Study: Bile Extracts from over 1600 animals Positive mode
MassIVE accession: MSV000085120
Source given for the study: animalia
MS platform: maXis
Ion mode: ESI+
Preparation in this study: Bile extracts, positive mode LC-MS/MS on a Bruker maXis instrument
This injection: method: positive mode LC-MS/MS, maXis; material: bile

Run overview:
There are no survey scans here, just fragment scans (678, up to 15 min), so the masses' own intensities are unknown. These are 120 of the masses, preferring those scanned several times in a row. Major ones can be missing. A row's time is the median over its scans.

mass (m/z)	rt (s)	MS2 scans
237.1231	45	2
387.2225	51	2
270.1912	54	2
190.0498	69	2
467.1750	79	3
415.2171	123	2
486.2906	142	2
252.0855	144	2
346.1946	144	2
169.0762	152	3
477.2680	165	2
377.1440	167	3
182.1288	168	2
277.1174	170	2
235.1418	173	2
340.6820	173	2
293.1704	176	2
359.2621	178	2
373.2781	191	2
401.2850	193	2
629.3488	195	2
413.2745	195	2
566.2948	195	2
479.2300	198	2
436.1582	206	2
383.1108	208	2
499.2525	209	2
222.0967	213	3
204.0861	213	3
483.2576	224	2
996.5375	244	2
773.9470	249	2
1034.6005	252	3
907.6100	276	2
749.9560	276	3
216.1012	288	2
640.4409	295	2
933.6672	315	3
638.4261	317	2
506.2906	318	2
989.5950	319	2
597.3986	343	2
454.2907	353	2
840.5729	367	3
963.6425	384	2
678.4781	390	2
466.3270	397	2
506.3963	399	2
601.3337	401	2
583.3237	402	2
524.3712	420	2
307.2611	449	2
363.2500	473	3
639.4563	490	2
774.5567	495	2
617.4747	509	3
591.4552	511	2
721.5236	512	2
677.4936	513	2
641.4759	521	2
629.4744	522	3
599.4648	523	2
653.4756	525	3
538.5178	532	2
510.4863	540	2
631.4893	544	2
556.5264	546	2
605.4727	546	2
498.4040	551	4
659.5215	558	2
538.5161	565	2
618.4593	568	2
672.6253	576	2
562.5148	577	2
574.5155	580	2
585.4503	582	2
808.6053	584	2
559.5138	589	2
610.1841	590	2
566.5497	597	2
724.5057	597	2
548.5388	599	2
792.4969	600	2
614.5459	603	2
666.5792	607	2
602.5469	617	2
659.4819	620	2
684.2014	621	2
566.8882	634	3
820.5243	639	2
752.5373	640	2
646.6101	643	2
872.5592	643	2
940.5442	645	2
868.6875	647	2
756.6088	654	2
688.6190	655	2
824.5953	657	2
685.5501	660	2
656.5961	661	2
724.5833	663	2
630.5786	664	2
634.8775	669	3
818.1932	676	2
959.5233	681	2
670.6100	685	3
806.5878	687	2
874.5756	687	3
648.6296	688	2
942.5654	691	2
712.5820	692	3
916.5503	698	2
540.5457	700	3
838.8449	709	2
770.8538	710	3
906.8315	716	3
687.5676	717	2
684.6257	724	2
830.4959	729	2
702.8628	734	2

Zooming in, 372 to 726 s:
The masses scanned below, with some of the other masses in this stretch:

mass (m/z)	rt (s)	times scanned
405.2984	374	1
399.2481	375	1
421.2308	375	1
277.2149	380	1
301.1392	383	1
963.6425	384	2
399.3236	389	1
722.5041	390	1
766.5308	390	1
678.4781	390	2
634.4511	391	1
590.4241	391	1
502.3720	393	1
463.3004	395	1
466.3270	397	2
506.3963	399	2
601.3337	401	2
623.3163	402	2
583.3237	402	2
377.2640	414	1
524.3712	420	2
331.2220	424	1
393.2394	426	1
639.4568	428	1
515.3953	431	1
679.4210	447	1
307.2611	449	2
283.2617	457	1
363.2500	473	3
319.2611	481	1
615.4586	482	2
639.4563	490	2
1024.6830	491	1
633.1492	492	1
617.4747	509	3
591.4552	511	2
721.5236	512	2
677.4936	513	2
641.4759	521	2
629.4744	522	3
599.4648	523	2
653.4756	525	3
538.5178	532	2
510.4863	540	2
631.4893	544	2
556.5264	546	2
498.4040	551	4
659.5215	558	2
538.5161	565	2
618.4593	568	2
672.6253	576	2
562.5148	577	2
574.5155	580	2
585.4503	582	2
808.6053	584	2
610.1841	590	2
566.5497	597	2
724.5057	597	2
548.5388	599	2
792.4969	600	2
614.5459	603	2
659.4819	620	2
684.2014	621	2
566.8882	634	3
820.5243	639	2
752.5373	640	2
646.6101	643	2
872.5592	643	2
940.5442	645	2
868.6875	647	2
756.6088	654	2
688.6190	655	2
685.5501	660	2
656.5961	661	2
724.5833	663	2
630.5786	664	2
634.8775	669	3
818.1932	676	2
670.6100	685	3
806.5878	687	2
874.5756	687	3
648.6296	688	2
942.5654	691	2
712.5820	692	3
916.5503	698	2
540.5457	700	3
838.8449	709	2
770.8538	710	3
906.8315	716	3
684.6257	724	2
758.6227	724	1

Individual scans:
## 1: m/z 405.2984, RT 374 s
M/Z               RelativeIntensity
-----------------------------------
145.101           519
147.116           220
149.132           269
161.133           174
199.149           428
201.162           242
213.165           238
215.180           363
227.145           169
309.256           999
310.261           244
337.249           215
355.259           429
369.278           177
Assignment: C25H40O4, [M+H]+: methyl (3alpha)-3-hydroxy-12-oxocholan-24-oate or an isomer (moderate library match). COC(=O)CCC(C)C1CCC2C3CCC4CC(O)CCC4(C)C3CC(=O)C12C.
Fragment ions:
369.278 C25H37O2+ (2 H2O lost)
355.259 C24H35O2+
337.249 C24H33O+
309.256 C23H33+
215.180 C16H23+ (C9H18O4 lost)
213.165 C16H21+ (C9H20O4 lost)
201.162 C15H21+
199.149 C15H19+
161.133 C12H17+
149.132 C11H17+
147.116 C11H15+
145.101 C11H13+

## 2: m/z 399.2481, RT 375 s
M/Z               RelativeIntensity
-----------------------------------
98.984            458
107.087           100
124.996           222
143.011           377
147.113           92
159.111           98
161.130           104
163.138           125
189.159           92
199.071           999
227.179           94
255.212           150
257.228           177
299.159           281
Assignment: Tentatively Tri(butoxyethyl)phosphate, CCCCOCCOP(=O)(OCCOCCCC)OCCOCCCC (C18H39O7P, [M+H]+). Class: Organic phosphoric acids and derivatives.
Fragment ions:
299.159 C12H28O6P+ (C6H12O lost)
199.071 C6H16O5P+
143.011 C2H8O5P+
107.087 C8H11+
98.984 H4O4P+
Structure candidates for C18H39O7P [M+H]+, most likely first:
0.67 Tri(butoxyethyl)phosphate, CCCCOCCOP(=O)(OCCOCCCC)OCCOCCCC
0.16 tris[1-(2-methylpropoxy)ethyl] phosphate, CC(C)COC(C)OP(=O)(OC(C)OCC(C)C)OC(C)OCC(C)C
0.17 other

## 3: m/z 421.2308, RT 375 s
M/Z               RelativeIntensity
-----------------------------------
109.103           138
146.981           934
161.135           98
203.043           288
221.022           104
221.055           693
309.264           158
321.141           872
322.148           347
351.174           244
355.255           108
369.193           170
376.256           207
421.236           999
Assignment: Elutes with scan 2, and together they fit one molecule, C18H39O7P, as [M+H]+ there and [M+Na]+ here. Tentatively Tri(butoxyethyl)phosphate, CCCCOCCOP(=O)(OCCOCCCC)OCCOCCCC (C18H39O7P, [M+Na]+). Class: Organic phosphoric acids and derivatives.
Fragment ions:
421.236 C18H39NaO7P+ (precursor)
321.141 C12H27NaO6P+ (C6H12O lost)
203.043 C6H13NaO4P+
146.981 C2H5NaO4P+
Structure candidates for C18H39O7P [M+Na]+, most likely first:
0.63 Tri(butoxyethyl)phosphate, CCCCOCCOP(=O)(OCCOCCCC)OCCOCCCC
0.37 other

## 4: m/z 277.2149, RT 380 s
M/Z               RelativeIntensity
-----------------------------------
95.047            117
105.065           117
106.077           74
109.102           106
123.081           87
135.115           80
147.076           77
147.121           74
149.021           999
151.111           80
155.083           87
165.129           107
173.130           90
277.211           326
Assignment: The ion is C18H29O2+. A better scan would help confirm this. Some main peaks are unassigned, so the spectrum may be mixed.

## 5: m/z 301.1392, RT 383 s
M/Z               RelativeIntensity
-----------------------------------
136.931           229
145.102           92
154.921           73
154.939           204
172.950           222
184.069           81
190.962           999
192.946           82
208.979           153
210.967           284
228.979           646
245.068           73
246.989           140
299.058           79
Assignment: Tentative composition C16H22NaO4+. A better scan would help confirm this. Some main peaks are unassigned, so the spectrum may be mixed.

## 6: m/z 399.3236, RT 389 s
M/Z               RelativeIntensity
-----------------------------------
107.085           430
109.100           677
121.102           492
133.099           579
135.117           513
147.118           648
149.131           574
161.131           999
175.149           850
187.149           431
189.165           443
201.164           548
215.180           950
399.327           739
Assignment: Ion C27H43O2+, likely [M+H-2H2O]+ of C27H46O4; structure open. Class: Steroids and steroid derivatives.
Fragment ions:
399.327 C27H43O2+ (precursor)
215.180 C16H23+ (C11H20O2 lost)
201.164 C15H21+ (C12H22O2 lost)
189.165 C14H21+
187.149 C14H19+
175.149 C13H19+
161.131 C12H17+
149.131 C11H17+
147.118 C11H15+
135.117 C10H15+
121.102 C9H13+
109.100 C8H13+
107.085 C8H11+
Structure candidates, most likely first:
0.17 3beta,7beta-Dihydroxy-5beta-cholestan-26-oic acid, CC(CCCC(C)C1CCC2C3C(O)CC4CC(O)CCC4(C)C3CCC12C)C(=O)O as [M+H-2H2O]+
0.17 3-hydroxy-5-cholestenoic acid, CC(CCCC(C)C1CCC2C3CC=C4CC(O)CCC4(C)C3CCC12C)C(=O)O as [M+H-H2O]+
0.66 other

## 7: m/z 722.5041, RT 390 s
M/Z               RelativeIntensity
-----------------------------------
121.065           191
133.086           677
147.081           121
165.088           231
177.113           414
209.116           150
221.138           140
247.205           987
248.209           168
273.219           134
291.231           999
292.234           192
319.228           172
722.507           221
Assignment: [M+NH4]+ of C37H68O12; a weak lead is CCCCCCCCCc1ccc(OCCOCCOCCOCCOCCOCCOCCOCCOCCOCCOCCO)cc1 or something close to it.
Fragment ions:
722.507 C37H72NO12+ (precursor)
319.228 C20H31O3+
291.231 C19H31O2+
273.219 C19H29O+
247.205 C17H27O+
221.138 C10H21O5+
209.116 C12H17O3+
177.113 C8H17O4+
147.081 C10H11O+
133.086 C6H13O3+
121.065 C8H9O+
Structure candidates for C37H68O12 [M+NH4]+, most likely first:
0.27 CCCCCCCCCc1ccc(OCCOCCOCCOCCOCCOCCOCCOCCOCCOCCOCCO)cc1
0.14 CCCCCCC(C)(C)c1ccc(OCCOCCOCCOCCOCCOCCOCCOCCOCCOCCOCCO)cc1
0.03 CCC(C)CCC(CC)c1ccc(OCCOCCOCCOCCOCCOCCOCCOCCOCCOCCOCCO)cc1
0.56 other

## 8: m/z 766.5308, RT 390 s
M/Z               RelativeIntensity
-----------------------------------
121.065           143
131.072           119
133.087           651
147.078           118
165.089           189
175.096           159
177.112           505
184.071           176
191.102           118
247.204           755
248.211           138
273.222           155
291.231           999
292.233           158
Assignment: Tentative composition C39H76NO13+.
Fragment ions:
291.231 C19H31O2+
273.222 C19H29O+
247.204 C17H27O+
177.112 C8H17O4+
175.096 C8H15O4+
165.089 C10H13O2+
121.065 C8H9O+

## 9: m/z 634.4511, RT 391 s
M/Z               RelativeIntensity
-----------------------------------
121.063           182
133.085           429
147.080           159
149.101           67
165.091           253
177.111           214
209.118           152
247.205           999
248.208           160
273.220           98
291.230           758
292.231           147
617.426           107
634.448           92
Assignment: Tentatively Nonoxynol-9, CCCCCCCCCc1ccc(OCCOCCOCCOCCOCCOCCOCCOCCOCCO)cc1 (C33H60O10, [M+NH4]+). Class: Phenol ethers.
Fragment ions:
634.448 C33H64NO10+ (precursor)
617.426 C33H61O10+ (NH3 lost)
291.230 C19H31O2+
273.220 C19H29O+
247.205 C17H27O+
209.118 C12H17O3+
177.111 C8H17O4+
165.091 C10H13O2+
147.080 C10H11O+
133.085 C6H13O3+
121.063 C8H9O+
Structure candidates for C33H60O10 [M+NH4]+, most likely first:
0.52 Nonoxynol-9, CCCCCCCCCc1ccc(OCCOCCOCCOCCOCCOCCOCCOCCOCCO)cc1
0.07 CCC(C)CCC(CC)c1ccc(OCCOCCOCCOCCOCCOCCOCCOCCOCCO)cc1
0.06 CCC(C)CC(C)(CC)c1ccc(OCCOCCOCCOCCOCCOCCOCCOCCOCCO)cc1
0.05 CCCCCCC(C)(C)c1ccc(OCCOCCOCCOCCOCCOCCOCCOCCOCCO)cc1
0.30 other

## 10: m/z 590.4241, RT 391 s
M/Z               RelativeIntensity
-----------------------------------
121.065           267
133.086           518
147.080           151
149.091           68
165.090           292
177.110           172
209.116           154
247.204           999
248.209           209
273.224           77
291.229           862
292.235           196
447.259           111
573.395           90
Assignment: [M+NH4]+ of C31H56O9; a weak lead is CCCCCCCCCc1ccc(OCCOCCOCCOCCOCCOCCOCCOCCO)cc1 or something close to it. Class: Benzene and substituted derivatives.
Fragment ions:
573.395 C31H57O9+ (NH3 lost)
447.259 C22H39O9+ (C9H21N lost)
291.229 C19H31O2+
247.204 C17H27O+
209.116 C12H17O3+
165.090 C10H13O2+
147.080 C10H11O+
121.065 C8H9O+
Structure candidates for C31H56O9 [M+NH4]+, most likely first:
0.19 CCCCCCC(C)(C)c1ccc(OCCOCCOCCOCCOCCOCCOCCOCCO)cc1
0.19 CCCCCCCCCc1ccc(OCCOCCOCCOCCOCCOCCOCCOCCO)cc1
0.62 other

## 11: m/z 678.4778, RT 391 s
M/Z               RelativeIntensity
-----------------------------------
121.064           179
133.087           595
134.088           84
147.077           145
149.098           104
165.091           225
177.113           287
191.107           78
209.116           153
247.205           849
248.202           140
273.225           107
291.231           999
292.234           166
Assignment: Ion C35H68NO11+, likely [M+NH4]+ of C35H64O11; structure open.
Fragment ions:
291.231 C19H31O2+
248.202 C16H26NO+
247.205 C17H27O+
209.116 C12H17O3+
191.107 C12H15O2+
177.113 C8H17O4+
165.091 C10H13O2+
133.087 C6H13O3+
121.064 C8H9O+
Structure candidates for C35H64O11 [M+NH4]+, most likely first:
0.27 CCCCCCCCCc1ccc(OCCOCCOCCOCCOCCOCCOCCOCCOCCOCCO)cc1
0.16 CCCCCCC(C)(C)c1ccc(OCCOCCOCCOCCOCCOCCOCCOCCOCCOCCO)cc1
0.04 CC(C)CC(C)CC(C)c1ccc(OCCOCCOCCOCCOCCOCCOCCOCCOCCOCCO)cc1
0.53 other

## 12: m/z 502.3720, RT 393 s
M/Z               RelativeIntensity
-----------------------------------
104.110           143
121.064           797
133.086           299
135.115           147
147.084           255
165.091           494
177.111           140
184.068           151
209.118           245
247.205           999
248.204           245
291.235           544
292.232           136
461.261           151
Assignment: Ion C27H52NO7+, likely [M+NH4]+ of C27H48O7; structure open. Class: Benzene and substituted derivatives.
Fragment ions:
247.205 C17H27O+
209.118 C12H17O3+
165.091 C10H13O2+
121.064 C8H9O+
Structure candidates for C27H48O7 [M+NH4]+, most likely first:
0.24 CCCCCCC(C)(C)c1ccc(OCCOCCOCCOCCOCCOCCO)cc1
0.22 CCCCCCCCCc1ccc(OCCOCCOCCOCCOCCOCCO)cc1
0.04 CCCCCCCCCc1ccccc1OCCOCCOCCOCCOCCOCCO
0.50 other

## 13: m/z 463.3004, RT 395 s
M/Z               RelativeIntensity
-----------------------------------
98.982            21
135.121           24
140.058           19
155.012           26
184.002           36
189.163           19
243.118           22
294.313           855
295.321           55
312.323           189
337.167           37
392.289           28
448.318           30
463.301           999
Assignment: Tentative composition C25H44NaO6+. Another ion of the same compound would help confirm this.

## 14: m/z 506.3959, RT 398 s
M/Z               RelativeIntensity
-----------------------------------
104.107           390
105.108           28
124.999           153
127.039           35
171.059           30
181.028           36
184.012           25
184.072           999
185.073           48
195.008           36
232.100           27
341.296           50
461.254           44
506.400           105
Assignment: The ion is C27H57NO5P+.
Fragment ions:
506.400 C27H57NO5P+ (precursor)
184.072 C5H15NO4P+
124.999 C2H6O4P+
104.107 C5H14NO+

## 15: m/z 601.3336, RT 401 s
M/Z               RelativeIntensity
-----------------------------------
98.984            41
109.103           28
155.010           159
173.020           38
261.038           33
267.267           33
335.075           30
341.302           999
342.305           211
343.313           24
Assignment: Likely the lipid LPI 18:0 (C27H53O12P, [M+H]+).
Fragment ions:
341.302 C21H41O3+
155.010 C3H8O5P+
98.984 H4O4P+

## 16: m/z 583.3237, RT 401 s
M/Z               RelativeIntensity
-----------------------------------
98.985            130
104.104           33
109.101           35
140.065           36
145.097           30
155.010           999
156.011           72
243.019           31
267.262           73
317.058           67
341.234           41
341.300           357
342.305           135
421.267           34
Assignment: Likely the lipid LPI 18:0 (C27H53O12P, [M+H-H2O]+).
Fragment ions:
341.234 C19H33O5+
155.010 C3H8O5P+
98.985 H4O4P+

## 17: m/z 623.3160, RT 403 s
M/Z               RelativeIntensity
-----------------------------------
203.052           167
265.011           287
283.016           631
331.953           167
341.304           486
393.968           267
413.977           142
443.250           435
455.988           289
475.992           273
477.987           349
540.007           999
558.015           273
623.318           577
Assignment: Comes out with scan 15, and together they fit one molecule, C27H53O12P, as [M+H]+ there and [M+Na]+ here. So this ion is probably C27H53NaO12P+.

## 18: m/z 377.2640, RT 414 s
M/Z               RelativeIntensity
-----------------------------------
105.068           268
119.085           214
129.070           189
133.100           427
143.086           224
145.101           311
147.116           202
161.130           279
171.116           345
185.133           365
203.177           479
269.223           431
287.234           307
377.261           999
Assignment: Likely the lipid MG 18:2 (C21H38O4, [M+Na]+). Another ion of the same compound would help confirm this.
Fragment ions:
377.261 C21H38NaO4+ (precursor)
185.133 C14H17+
147.116 C11H15+
145.101 C11H13+
143.086 C11H11+
129.070 C10H9+
119.085 C9H11+

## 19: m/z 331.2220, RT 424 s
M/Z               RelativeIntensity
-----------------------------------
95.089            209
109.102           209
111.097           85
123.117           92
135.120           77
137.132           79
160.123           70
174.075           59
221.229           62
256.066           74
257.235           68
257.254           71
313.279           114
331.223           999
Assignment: The ion is C19H32NaO3+. Another ion of the same compound would help confirm this.

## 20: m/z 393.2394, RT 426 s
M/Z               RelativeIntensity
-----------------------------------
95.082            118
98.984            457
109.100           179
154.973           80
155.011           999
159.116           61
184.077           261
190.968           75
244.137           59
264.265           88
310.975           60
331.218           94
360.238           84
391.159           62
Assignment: Tentative composition C19H38O6P+. A better scan would help confirm this.
Fragment ions:
159.116 C12H15+
154.973 C2H4O6P+
109.100 C8H13+
98.984 H4O4P+

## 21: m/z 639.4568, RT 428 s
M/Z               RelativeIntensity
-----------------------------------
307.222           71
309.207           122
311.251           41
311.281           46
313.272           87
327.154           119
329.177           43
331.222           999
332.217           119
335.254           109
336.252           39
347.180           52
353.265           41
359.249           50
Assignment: Tentative composition C38H64NaO6+. A better scan would help confirm this.
Fragment ions:
331.222 C19H32NaO3+
327.154 C18H24NaO4+
313.272 C19H37O3+
309.207 C18H29O4+
307.222 C17H32NaO3+

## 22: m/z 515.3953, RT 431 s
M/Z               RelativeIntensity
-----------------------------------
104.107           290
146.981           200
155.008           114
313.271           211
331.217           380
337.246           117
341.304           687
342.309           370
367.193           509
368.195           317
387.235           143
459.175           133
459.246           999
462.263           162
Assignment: Small ions: 104.107 C5H14NO+.

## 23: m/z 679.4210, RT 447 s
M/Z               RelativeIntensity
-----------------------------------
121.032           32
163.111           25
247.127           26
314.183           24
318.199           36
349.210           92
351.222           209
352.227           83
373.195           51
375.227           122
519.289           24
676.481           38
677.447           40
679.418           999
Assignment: Tentative composition C39H60NaO8+. A better scan would help confirm this.
Fragment ions:
679.418 C39H60NaO8+ (precursor)
375.227 C24H32NaO2+
349.210 C22H30NaO2+
163.111 C11H15O+
Structure candidates for C39H60O8 [M+Na]+, most likely first:
0.30 CC(C)(C)c1cc(CCC(=O)OCC(CO)(CO)COC(=O)CCc2cc(C(C)(C)C)c(O)c(C(C)(C)C)c2)cc(C(C)(C)C)c1O
0.70 other

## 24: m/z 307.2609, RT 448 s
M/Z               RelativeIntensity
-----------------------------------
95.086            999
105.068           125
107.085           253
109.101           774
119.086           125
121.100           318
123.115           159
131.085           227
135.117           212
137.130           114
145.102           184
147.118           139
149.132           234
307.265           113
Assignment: A weak lead: FA 20:3, C20H34O2, [M+H]+.
Fragment ions:
307.265 C20H35O2+ (precursor)
149.132 C11H17+ (C9H18O2 lost)
147.118 C11H15+ (C9H20O2 lost)
145.102 C11H13+
135.117 C10H15+ (C10H20O2 lost)
131.085 C10H11+
123.115 C9H15+ (C11H20O2 lost)
121.100 C9H13+ (C11H22O2 lost)
119.086 C9H11+ (C11H24O2 lost)
109.101 C8H13+ (C12H22O2 lost)
107.085 C8H11+
95.086 C7H11+

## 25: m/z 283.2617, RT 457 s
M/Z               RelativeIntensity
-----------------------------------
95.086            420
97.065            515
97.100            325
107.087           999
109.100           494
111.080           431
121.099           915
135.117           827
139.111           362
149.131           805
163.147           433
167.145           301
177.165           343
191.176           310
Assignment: Ion C18H35O2+, likely [M+H]+ of C18H34O2; structure open.
Fragment ions:
149.131 C11H17+
139.111 C9H15O+ (C9H20O lost)
135.117 C10H15+
121.099 C9H13+
111.080 C7H11O+ (C11H24O lost)
109.100 C8H13+ (C10H22O2 lost)
107.087 C8H11+
97.100 C7H13+ (C11H22O2 lost)
97.065 C6H9O+ (C12H26O lost)
95.086 C7H11+ (C11H24O2 lost)

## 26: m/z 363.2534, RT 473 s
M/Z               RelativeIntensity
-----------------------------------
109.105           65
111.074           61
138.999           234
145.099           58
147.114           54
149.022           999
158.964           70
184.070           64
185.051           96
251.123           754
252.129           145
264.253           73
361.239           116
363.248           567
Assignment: Tentative composition C20H36NaO4+. A better scan would help confirm this.

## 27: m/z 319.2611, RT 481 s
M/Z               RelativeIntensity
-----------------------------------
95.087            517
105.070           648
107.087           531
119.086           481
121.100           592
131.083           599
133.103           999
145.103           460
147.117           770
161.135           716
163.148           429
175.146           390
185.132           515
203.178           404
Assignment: The ion is C21H35O2+.
Fragment ions:
203.178 C15H23+ (C6H12O2 lost)
175.146 C13H19+ (C8H16O2 lost)
163.148 C12H19+ (C9H16O2 lost)
147.117 C11H15+ (C10H20O2 lost)
121.100 C9H13+ (C12H22O2 lost)
119.086 C9H11+
107.087 C8H11+
105.070 C8H9+

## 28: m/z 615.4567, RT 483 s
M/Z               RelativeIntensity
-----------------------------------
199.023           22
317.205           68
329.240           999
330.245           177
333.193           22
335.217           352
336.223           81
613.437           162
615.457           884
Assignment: Tentative composition C36H64NaO6+. Some main peaks are unassigned, so the spectrum may be mixed.

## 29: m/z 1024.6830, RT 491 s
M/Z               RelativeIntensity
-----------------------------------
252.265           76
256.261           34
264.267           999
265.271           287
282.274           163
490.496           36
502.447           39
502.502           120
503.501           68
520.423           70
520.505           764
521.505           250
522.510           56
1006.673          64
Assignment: [M+H]+ of C52H97NO18; a weak lead is iGb3Cer d18:1/16:0, CCCCCCCCCCCCCC=CC(O)C(COC1OC(CO)C(OC2OC(CO)C(O)C(OC3OC(CO)C(O)C(O)C3O)C2O)C(O)C1O)NC(=O)CCCCCCCCCCCCCCC or something close to it. Some main peaks are unassigned, so the spectrum may be mixed.

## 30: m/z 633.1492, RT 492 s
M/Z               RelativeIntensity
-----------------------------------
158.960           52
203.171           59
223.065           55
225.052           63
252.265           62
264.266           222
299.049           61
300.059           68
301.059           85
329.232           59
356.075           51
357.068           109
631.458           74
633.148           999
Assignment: Reads as siloxane background ion. A better scan would help confirm this.

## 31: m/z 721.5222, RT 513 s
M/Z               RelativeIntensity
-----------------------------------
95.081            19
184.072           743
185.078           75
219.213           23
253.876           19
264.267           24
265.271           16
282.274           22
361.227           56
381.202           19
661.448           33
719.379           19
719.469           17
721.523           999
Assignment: A weak lead: SM 36:6;O2, C41H73N2O6P, [M+H]+. A better scan would help confirm this.
Fragment ions:
721.523 C41H74N2O6P+ (precursor)
184.072 C5H15NO4P+

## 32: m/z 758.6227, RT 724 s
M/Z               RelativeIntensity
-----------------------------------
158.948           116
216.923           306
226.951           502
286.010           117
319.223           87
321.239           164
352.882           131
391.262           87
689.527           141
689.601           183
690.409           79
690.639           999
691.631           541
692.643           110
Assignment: Tentative composition C43H86N2O6P+. What was isolated is the M+1 isotope of that ion.

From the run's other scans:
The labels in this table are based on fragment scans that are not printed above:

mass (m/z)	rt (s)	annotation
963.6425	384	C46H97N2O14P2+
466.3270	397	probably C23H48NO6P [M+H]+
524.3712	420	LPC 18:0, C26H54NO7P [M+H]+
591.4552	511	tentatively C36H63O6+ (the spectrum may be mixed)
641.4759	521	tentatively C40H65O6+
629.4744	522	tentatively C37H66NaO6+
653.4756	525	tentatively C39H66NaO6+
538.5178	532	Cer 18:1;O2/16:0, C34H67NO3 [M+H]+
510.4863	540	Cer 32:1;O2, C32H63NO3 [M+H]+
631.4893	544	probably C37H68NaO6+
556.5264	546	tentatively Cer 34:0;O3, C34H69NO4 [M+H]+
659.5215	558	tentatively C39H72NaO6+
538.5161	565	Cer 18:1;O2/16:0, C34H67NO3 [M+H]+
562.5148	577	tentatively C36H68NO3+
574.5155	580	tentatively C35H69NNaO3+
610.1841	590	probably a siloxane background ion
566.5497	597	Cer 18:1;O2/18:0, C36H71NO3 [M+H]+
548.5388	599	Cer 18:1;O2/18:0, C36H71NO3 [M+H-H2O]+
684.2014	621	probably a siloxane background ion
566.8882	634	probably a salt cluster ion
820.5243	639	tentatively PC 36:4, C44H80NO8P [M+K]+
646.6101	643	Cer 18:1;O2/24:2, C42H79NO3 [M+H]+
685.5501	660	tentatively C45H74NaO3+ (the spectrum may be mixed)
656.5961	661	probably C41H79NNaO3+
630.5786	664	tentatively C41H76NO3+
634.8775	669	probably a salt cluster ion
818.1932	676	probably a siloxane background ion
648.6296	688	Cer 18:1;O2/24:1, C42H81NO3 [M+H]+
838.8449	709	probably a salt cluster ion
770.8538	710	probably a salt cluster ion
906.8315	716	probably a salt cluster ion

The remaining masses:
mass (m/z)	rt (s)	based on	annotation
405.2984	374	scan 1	tentatively methyl (3alpha)-3-hydroxy-12-oxocholan-24-oate or an isomer, C25H40O4 [M+H]+
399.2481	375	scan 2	tentatively Tri(butoxyethyl)phosphate, C18H39O7P [M+H]+, usually a lab contaminant
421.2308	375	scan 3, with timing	probably [M+Na]+ of the molecule that gives 399.2481 (tentatively Tri(butoxyethyl)phosphate), usually a lab contaminant
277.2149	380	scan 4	probably C18H29O2+ (the spectrum may be mixed)
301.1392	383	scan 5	tentatively C16H22NaO4+ (the spectrum may be mixed)
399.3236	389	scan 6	probably C27H46O4 [M+H-2H2O]+
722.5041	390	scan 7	tentatively CCCCCCCCCc1ccc(OCCOCCOCCOCCOCCOCCOCCOCCOCCOCCOCCO)cc1 or an isomer, C37H68O12 [M+NH4]+, usually a lab contaminant
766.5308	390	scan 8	tentatively C39H76NO13+
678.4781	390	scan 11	probably C35H64O11 [M+NH4]+
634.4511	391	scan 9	tentatively Nonoxynol-9, C33H60O10 [M+NH4]+, usually a lab contaminant
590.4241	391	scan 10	tentatively CCCCCCCCCc1ccc(OCCOCCOCCOCCOCCOCCOCCOCCO)cc1 or an isomer, C31H56O9 [M+NH4]+, usually a lab contaminant
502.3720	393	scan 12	probably C27H48O7 [M+NH4]+
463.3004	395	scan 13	tentatively C25H44NaO6+
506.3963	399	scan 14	C27H57NO5P+
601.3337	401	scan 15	likely LPI 18:0, C27H53O12P [M+H]+
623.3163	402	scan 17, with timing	probably [M+Na]+ of the molecule that gives 601.3337 (likely LPI 18:0)
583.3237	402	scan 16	likely LPI 18:0, C27H53O12P [M+H-H2O]+
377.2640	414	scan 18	likely MG 18:2, C21H38O4 [M+Na]+
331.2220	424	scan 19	probably C19H32NaO3+
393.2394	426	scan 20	tentatively C19H38O6P+
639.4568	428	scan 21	tentatively C38H64NaO6+
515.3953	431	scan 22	unknown
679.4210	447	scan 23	tentatively C39H60NaO8+
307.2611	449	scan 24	tentatively FA 20:3, C20H34O2 [M+H]+
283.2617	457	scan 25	probably C18H34O2 [M+H]+
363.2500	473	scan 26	tentatively C20H36NaO4+
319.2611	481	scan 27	C21H35O2+
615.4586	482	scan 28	tentatively C36H64NaO6+ (the spectrum may be mixed)
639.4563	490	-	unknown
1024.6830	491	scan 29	tentatively iGb3Cer d18:1/16:0 or an isomer, C52H97NO18 [M+H]+ (the spectrum may be mixed)
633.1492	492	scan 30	probably a siloxane background ion
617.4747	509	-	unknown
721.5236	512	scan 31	tentatively SM 36:6;O2, C41H73N2O6P [M+H]+
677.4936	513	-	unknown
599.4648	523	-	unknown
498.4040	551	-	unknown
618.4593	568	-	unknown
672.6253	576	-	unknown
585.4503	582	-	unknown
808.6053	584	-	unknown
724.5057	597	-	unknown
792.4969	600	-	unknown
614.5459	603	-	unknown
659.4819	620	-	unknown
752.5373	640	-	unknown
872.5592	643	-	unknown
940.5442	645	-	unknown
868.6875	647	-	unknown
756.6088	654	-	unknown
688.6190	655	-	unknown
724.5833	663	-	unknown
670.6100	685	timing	probably [M+Na]+ of the molecule that gives 648.6296 (Cer 18:1;O2/24:1)
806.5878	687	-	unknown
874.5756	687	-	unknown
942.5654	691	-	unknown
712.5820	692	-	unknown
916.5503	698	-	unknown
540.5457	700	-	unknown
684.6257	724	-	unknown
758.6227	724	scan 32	perhaps an isotope peak of C43H86N2O6P+

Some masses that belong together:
- At 375 s, 2 masses probably come from one molecule, tentatively Tri(butoxyethyl)phosphate (C18H39O7P), usually a lab contaminant: 399.2481 [M+H]+ and 421.2308 [M+Na]+.
- At 401 s, 2 masses probably come from one molecule, likely LPI 18:0 (C27H53O12P): 601.3337 [M+H]+ and 623.3163 [M+Na]+.
- At 688 s, 2 masses probably come from one molecule, Cer 18:1;O2/24:1 (C42H81NO3): 648.6296 [M+H]+ and 670.6100 [M+Na]+.